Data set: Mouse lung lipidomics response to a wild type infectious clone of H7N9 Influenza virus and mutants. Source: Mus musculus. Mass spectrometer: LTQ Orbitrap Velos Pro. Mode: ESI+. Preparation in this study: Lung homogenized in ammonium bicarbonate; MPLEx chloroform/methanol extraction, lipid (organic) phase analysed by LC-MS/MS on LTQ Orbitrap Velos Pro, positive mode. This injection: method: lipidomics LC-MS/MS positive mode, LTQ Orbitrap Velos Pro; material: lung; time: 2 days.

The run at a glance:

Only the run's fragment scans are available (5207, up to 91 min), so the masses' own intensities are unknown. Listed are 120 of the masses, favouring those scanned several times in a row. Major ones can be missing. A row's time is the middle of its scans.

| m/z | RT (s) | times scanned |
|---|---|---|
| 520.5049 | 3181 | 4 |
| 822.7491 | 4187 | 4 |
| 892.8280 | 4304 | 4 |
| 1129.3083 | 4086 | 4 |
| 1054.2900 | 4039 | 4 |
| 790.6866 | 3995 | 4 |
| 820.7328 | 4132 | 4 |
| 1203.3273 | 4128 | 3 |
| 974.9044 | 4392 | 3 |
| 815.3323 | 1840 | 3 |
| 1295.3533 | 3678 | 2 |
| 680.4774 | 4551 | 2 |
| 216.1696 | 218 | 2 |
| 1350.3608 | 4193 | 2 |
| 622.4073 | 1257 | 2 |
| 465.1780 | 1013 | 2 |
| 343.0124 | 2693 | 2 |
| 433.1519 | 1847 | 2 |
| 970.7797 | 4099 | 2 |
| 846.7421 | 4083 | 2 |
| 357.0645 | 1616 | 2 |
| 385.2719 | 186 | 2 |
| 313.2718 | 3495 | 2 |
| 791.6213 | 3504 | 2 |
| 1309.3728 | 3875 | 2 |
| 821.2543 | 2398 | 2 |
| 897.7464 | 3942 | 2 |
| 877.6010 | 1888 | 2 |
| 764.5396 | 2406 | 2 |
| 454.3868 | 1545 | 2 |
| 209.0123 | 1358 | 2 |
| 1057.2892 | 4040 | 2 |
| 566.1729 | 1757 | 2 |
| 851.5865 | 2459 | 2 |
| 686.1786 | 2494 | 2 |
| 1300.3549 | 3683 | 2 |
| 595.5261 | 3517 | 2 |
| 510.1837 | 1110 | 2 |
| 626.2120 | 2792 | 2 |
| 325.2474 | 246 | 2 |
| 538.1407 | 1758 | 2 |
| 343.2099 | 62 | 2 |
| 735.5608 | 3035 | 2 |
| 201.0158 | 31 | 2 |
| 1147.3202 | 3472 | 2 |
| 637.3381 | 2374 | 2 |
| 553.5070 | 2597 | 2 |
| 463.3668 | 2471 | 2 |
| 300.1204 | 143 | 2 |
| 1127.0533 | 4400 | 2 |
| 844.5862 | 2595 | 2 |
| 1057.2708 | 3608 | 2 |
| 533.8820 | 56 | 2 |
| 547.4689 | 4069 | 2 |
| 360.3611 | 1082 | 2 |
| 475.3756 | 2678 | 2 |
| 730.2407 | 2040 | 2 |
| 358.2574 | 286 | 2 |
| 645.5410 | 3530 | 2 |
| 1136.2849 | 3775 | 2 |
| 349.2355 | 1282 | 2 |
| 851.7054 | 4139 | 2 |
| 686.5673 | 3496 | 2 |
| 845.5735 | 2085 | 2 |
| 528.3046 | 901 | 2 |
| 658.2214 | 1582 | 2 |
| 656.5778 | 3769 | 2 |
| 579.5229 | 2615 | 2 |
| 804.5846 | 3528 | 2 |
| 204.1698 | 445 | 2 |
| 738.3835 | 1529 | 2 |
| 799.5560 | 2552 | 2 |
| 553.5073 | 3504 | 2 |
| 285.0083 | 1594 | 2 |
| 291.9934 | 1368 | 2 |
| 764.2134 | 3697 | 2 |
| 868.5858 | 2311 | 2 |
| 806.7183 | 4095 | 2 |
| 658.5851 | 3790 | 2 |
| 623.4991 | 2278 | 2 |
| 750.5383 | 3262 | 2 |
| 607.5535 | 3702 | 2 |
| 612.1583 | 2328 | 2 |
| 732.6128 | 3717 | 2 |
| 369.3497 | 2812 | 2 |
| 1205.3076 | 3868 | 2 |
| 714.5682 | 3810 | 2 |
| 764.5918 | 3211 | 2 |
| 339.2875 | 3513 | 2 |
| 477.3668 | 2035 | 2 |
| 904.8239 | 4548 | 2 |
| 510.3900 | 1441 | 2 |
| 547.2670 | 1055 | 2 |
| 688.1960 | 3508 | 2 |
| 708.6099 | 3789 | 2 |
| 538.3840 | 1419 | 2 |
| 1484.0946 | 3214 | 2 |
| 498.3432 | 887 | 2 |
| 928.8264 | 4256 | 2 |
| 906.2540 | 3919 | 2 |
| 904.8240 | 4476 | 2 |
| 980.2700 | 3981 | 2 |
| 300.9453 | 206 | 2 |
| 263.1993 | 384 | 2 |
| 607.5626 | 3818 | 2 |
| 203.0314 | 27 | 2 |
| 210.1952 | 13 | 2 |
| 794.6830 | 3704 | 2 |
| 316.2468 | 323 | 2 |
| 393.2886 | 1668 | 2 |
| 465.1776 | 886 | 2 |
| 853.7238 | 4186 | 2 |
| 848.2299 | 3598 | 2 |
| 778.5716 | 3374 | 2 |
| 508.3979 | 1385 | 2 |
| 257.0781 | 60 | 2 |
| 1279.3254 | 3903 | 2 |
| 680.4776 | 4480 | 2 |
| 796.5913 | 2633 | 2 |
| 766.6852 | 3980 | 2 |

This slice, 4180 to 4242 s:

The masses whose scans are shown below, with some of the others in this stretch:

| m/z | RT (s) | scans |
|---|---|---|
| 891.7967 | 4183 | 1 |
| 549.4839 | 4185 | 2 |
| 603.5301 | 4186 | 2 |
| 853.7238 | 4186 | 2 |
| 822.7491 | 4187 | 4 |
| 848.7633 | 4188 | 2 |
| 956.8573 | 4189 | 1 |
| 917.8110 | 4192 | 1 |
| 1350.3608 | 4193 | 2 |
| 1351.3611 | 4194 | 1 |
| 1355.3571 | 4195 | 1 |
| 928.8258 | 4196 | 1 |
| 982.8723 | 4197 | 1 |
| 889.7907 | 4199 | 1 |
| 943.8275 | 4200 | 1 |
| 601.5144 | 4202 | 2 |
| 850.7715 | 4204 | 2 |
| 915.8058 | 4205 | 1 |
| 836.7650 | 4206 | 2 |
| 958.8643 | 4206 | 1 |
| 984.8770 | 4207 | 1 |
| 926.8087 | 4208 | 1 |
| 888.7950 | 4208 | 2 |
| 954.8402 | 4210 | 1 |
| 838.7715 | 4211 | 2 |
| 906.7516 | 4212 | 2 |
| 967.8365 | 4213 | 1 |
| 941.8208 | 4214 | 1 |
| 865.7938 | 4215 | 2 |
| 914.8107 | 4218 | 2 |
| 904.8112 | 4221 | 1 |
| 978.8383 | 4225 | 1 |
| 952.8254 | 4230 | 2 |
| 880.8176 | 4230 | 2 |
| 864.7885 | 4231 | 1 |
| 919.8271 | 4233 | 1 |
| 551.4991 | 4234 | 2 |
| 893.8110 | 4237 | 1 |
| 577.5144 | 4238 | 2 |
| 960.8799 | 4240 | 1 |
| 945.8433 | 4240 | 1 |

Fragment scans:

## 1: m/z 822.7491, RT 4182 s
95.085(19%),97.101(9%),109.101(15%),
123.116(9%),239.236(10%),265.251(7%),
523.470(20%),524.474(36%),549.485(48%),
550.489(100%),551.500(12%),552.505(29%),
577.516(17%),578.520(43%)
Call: Level 3: TG 48:1 | C51H96O6 | [M+NH4]+.
Peak assignments:
- 95.085: C7H11+
- 97.101: C7H13+
- 109.101: C8H13+
- 123.116: C9H15+
- 239.236: C16H31O+
- 265.251: C18H33O+
- 523.470: C33H63O4+
- 549.485: C35H65O4+
- 551.500: C35H67O4+
- 577.516: C37H69O4+

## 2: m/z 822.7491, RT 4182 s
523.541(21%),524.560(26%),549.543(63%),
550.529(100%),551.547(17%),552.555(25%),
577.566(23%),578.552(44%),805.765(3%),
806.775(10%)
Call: Tentative composition C51H100NO6+. Estimated probability 0.73.
Peak assignments:
- 523.541: C35H71O2+

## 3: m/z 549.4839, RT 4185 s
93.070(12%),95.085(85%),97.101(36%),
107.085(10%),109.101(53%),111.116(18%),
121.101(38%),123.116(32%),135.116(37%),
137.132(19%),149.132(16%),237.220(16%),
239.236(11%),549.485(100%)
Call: Ion C35H65O4+, likely [M+H-H2O]+ of C35H66O5; structure open. Estimated probability 0.92. Likely class: Glycerolipids.
Peak assignments:
- 93.070: C7H9+
- 95.085: C7H11+
- 97.101: C7H13+
- 107.085: C8H11+
- 109.101: C8H13+
- 111.116: C8H15+
- 121.101: C9H13+
- 123.116: C9H15+
- 135.116: C10H15+
- 137.132: C10H17+
- 149.132: C11H17+
- 237.220: C16H29O+
- 239.236: C16H31O+
- 549.485: precursor

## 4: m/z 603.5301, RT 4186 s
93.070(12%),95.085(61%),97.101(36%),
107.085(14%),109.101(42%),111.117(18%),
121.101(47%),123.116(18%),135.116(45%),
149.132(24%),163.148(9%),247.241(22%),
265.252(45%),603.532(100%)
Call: Ion formula C39H71O4+; adduct and structure open. Estimated probability 1.00. Likely class: Glycerolipids.
Peak assignments:
- 93.070: C7H9+
- 95.085: C7H11+
- 97.101: C7H13+
- 107.085: C8H11+
- 109.101: C8H13+
- 111.117: C8H15+
- 121.101: C9H13+
- 123.116: C9H15+
- 135.116: C10H15+
- 149.132: C11H17+
- 163.148: C12H19+
- 247.241: C18H31+
- 265.252: C18H33O+
- 603.532: precursor

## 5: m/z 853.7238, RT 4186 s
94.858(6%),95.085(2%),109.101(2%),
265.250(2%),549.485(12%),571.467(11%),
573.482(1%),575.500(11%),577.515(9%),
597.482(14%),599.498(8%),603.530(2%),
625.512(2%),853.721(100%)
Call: Ion C53H98NaO6+, likely [M+Na]+ of C53H98O6; structure open. Estimated probability 0.96. Likely class: Glycerolipids.
Peak assignments:
- 95.085: C7H11+
- 109.101: C8H13+
- 597.482: C37H66NaO4+
- 625.512: C39H70NaO4+
- 853.721: precursor

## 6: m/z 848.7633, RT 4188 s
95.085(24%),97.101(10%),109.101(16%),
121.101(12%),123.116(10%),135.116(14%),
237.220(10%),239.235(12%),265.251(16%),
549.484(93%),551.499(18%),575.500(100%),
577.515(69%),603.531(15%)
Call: triacylglycerol; TG 50:2; C53H98O6; [M+NH4]+. Only the total of carbons and double bonds is known.
Peak assignments:
- 95.085: C7H11+
- 97.101: C7H13+
- 109.101: C8H13+
- 121.101: C9H13+
- 123.116: C9H15+
- 135.116: C10H15+
- 237.220: C16H29O+
- 239.235: C16H31O+
- 265.251: C18H33O+
- 549.484: C35H65O4+
- 551.499: C35H67O4+
- 575.500: C37H67O4+
- 577.515: C37H69O4+
- 603.531: C39H71O4+

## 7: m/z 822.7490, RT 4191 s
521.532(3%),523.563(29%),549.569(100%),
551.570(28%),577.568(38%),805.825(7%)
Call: Tentative composition C51H100NO6+. This scan alone may not settle the call.

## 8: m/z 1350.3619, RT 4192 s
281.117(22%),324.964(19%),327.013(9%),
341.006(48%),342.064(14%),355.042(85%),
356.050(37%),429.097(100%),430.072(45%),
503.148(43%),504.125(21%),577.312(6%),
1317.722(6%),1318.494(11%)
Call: Reads as siloxane background ion. This scan alone may not settle the call. Estimated probability 0.93.

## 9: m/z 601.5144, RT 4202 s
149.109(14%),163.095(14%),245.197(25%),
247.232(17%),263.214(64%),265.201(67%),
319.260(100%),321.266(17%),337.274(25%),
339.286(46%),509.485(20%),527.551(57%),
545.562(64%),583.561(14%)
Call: Tentative composition C39H69O4+. This scan alone may not settle the call. Some main peaks are unassigned, so the spectrum may be mixed.

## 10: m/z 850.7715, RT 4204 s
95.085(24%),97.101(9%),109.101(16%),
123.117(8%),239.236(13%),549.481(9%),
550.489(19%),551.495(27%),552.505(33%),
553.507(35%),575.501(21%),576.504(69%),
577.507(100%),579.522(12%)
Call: Tentative composition C53H102NO6+. Estimated probability 0.89. Likely class: Glycerolipids. The selected precursor is its M+2 isotope peak.

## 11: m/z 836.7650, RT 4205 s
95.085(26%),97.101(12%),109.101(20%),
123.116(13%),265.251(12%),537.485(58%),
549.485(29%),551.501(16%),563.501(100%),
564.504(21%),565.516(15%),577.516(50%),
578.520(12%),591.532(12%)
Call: triacylglycerol; TG 49:1; C52H98O6; [M+NH4]+. Only the total of carbons and double bonds is known.
Peak assignments:
- 95.085: C7H11+
- 97.101: C7H13+
- 109.101: C8H13+
- 123.116: C9H15+
- 265.251: C18H33O+
- 537.485: C34H65O4+
- 549.485: C35H65O4+
- 551.501: C35H67O4+
- 563.501: C36H67O4+
- 565.516: C36H69O4+
- 577.516: C37H69O4+
- 591.532: C38H71O4+

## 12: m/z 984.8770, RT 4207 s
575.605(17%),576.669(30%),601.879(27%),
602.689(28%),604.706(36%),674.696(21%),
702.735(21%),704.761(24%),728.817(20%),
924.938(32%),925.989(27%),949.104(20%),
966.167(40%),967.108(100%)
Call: Tentative composition C63H116NO6+. The selected precursor is its M+2 isotope peak.

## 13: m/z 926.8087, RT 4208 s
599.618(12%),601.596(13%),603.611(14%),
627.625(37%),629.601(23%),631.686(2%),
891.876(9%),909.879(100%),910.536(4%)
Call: Tentative composition C59H108NO6+.

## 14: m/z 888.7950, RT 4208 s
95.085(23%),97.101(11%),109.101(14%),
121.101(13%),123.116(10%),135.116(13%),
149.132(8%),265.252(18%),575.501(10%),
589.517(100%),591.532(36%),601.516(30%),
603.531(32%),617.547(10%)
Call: triacylglycerol; TG 53:3; C56H102O6; [M+NH4]+. Sum composition; the individual chains are not resolved.
Peak assignments:
- 95.085: C7H11+
- 97.101: C7H13+
- 109.101: C8H13+
- 121.101: C9H13+
- 123.116: C9H15+
- 135.116: C10H15+
- 149.132: C11H17+
- 265.252: C18H33O+
- 575.501: C37H67O4+
- 589.517: C38H69O4+
- 591.532: C38H71O4+
- 601.516: C39H69O4+
- 603.531: C39H71O4+
- 617.547: C40H73O4+

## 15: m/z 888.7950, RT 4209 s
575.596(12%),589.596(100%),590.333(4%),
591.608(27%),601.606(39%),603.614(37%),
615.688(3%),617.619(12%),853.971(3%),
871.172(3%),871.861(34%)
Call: Tentative composition C56H106NO6+.

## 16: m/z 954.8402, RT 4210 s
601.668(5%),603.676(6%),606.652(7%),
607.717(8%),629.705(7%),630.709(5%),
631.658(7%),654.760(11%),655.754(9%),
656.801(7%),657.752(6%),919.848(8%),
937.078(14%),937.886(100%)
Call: Tentative composition C61H112NO6+. Some main peaks are unassigned, so the spectrum may be mixed.

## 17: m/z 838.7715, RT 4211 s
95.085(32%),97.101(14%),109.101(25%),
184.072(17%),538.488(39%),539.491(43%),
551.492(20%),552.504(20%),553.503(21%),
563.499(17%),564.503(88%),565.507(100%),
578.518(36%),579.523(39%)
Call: Tentative composition C52H102NO6+. The selected precursor is its M+2 isotope peak. Estimated probability 0.65.

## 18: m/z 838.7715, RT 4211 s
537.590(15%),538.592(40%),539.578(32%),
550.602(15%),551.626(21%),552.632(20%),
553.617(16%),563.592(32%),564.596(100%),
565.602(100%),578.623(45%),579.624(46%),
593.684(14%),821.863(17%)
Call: Ion formula C52H102NO6+; adduct and structure open. The selected precursor is its M+2 isotope peak.

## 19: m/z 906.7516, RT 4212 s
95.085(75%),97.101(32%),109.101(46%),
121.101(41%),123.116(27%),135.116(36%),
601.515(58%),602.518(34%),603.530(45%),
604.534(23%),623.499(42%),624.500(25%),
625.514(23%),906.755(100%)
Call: Tentative composition C58H100NO6+.
Peak assignments:
- 95.085: C7H11+
- 97.101: C7H13+
- 109.101: C8H13+
- 121.101: C9H13+
- 123.116: C9H15+
- 135.116: C10H15+
- 601.515: C39H69O4+
- 603.530: C39H71O4+
- 623.499: C41H67O4+
- 625.514: C41H69O4+
- 906.755: precursor

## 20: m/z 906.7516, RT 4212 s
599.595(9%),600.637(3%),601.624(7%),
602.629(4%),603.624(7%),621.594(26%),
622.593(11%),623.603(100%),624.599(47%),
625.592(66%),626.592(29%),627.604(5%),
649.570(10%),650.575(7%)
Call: Tentative composition C58H100NO6+. This scan alone may not settle the call.

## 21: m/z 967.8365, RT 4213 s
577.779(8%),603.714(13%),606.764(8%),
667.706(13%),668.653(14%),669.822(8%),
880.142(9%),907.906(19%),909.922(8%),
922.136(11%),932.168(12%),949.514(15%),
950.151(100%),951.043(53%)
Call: Tentative composition C61H111N2O6+. Another ion of the same compound would help confirm this.

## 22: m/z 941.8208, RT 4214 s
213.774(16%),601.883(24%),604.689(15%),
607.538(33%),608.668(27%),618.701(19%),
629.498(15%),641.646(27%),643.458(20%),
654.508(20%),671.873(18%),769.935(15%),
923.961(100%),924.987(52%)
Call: Tentative composition C59H109N2O6+. Another ion of the same compound would help confirm this.

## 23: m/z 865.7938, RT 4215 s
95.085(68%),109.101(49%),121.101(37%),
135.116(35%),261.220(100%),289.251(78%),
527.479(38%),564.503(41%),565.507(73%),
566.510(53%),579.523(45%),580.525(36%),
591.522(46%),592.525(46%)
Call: Tentative composition C53H105N2O6+. Another ion of the same compound would help confirm this. Estimated probability 0.77.
Peak assignments:
- 95.085: C7H11+
- 109.101: C8H13+
- 121.101: C9H13+
- 135.116: C10H15+
- 261.220: C18H29O+
- 289.251: C20H33O+
- 566.510: C35H68NO4+
- 580.525: C36H70NO4+
- 591.522: C37H69NO4+•
- 592.525: C37H70NO4+

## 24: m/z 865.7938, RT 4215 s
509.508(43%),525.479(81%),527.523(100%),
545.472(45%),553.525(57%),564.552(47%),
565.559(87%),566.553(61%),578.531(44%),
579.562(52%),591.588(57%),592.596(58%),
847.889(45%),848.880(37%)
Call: Tentative composition C53H105N2O6+. Another ion of the same compound would help confirm this.

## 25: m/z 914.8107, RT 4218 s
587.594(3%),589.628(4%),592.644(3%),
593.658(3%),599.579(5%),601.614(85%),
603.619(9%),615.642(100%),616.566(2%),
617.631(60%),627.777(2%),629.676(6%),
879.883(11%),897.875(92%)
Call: Ion formula C58H108NO6+; adduct and structure open. Estimated probability 0.92. Likely class: Glycerolipids.
Peak assignments:
- 615.642: C43H83O+

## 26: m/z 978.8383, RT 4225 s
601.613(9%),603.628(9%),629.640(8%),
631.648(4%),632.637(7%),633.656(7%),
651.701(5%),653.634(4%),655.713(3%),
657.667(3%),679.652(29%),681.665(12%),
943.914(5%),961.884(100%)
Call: Tentative composition C63H112NO6+. This scan alone may not settle the call. Some main peaks are unassigned, so the spectrum may be mixed.

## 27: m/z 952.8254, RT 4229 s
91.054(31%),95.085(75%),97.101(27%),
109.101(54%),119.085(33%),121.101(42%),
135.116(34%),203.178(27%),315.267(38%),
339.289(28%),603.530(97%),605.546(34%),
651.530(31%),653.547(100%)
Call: Lipid: TG 58:6 (C61H106O6, [M+NH4]+).
Peak assignments:
- 91.054: C7H7+
- 95.085: C7H11+
- 97.101: C7H13+
- 109.101: C8H13+
- 119.085: C9H11+
- 121.101: C9H13+
- 135.116: C10H15+
- 203.178: C15H23+
- 315.267: C22H35O+
- 339.289: C21H39O3+
- 603.530: C39H71O4+
- 605.546: C39H73O4+
- 651.530: C43H71O4+
- 653.547: C43H73O4+

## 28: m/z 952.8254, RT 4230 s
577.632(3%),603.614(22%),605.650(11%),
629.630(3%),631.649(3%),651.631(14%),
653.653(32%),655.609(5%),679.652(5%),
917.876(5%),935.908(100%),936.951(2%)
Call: Tentative composition C61H110NO6+. Some main peaks are unassigned, so the spectrum may be mixed.

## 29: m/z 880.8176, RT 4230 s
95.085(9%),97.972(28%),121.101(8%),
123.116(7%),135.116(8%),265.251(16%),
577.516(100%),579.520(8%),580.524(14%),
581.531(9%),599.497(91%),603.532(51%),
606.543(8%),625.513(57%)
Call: Low-mass fragments fit 135.116 C10H15+, 123.116 C9H15+, 121.101 C9H13+, 95.085 C7H11+.

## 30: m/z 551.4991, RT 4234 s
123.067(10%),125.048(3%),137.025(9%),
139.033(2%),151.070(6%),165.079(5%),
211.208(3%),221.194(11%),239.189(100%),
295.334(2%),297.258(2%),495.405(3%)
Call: Ion formula C35H67O4+; adduct and structure open. This scan alone may not settle the call.

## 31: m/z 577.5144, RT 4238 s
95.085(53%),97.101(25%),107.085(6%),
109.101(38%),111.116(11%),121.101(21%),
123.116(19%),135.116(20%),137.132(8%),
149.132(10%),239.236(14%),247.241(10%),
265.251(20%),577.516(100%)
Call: Ion formula C37H69O4+; adduct and structure open. Estimated probability 1.00. Likely class: Glycerolipids.
Peak assignments:
- 95.085: C7H11+
- 97.101: C7H13+
- 107.085: C8H11+
- 109.101: C8H13+
- 111.116: C8H15+
- 121.101: C9H13+
- 123.116: C9H15+
- 135.116: C10H15+
- 137.132: C10H17+
- 149.132: C11H17+
- 239.236: C16H31O+
- 247.241: C18H31+
- 265.251: C18H33O+
- 577.516: precursor

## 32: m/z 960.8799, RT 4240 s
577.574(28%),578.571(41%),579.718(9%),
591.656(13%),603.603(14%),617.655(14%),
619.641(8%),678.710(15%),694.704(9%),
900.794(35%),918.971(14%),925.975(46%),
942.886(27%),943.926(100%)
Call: Tentative composition C61H116NO6+. The selected precursor is its M+2 isotope peak.

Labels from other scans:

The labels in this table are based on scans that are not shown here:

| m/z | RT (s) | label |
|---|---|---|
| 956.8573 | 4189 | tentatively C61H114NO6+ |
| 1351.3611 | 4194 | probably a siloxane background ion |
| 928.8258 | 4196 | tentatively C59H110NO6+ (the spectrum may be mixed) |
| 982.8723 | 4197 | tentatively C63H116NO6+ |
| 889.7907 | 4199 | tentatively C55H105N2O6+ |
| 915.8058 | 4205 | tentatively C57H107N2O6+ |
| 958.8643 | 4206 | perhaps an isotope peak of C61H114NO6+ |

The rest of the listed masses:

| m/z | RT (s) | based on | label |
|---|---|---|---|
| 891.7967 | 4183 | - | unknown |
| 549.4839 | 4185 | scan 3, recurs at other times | probably C35H66O5 [M+H-H2O]+ (perhaps background, or a peak's tail) |
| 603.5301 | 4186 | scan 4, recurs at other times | C39H71O4+ (perhaps background, or a peak's tail) |
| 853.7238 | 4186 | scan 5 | probably C53H98O6 [M+Na]+ |
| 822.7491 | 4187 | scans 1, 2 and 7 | TG 48:1, C51H96O6 [M+NH4]+ |
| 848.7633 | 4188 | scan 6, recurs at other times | TG 50:2, C53H98O6 [M+NH4]+ (perhaps background, or a peak's tail) |
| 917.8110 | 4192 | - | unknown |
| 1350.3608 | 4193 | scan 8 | probably a siloxane background ion |
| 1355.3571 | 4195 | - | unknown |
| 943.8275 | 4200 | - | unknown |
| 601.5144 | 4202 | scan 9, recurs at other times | tentatively C39H69O4+ (the spectrum may be mixed) (perhaps background, or a peak's tail) |
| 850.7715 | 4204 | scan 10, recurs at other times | perhaps an isotope peak of C53H102NO6+ (perhaps background, or a peak's tail) |
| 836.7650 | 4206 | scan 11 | TG 49:1, C52H98O6 [M+NH4]+ |
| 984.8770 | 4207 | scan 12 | perhaps an isotope peak of C63H116NO6+ |
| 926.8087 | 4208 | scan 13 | tentatively C59H108NO6+ |
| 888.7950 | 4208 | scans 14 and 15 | TG 53:3, C56H102O6 [M+NH4]+ |
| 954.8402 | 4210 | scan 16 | tentatively C61H112NO6+ (the spectrum may be mixed) |
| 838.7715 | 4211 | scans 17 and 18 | perhaps an isotope peak of C52H102NO6+ |
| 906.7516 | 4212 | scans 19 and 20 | tentatively C58H100NO6+ |
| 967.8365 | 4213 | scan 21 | tentatively C61H111N2O6+ |
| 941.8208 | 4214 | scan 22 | tentatively C59H109N2O6+ |
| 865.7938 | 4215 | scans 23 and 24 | tentatively C53H105N2O6+ |
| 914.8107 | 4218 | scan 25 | C58H108NO6+ |
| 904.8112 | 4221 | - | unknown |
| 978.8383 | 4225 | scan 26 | tentatively C63H112NO6+ (the spectrum may be mixed) |
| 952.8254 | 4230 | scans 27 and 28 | TG 58:6, C61H106O6 [M+NH4]+ |
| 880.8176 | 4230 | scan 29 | unknown |
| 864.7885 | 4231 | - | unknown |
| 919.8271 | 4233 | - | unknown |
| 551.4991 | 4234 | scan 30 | probably C35H67O4+ |
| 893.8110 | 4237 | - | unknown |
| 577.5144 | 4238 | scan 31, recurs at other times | C37H69O4+ (perhaps background, or a peak's tail) |
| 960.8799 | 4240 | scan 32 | perhaps an isotope peak of C61H116NO6+ |
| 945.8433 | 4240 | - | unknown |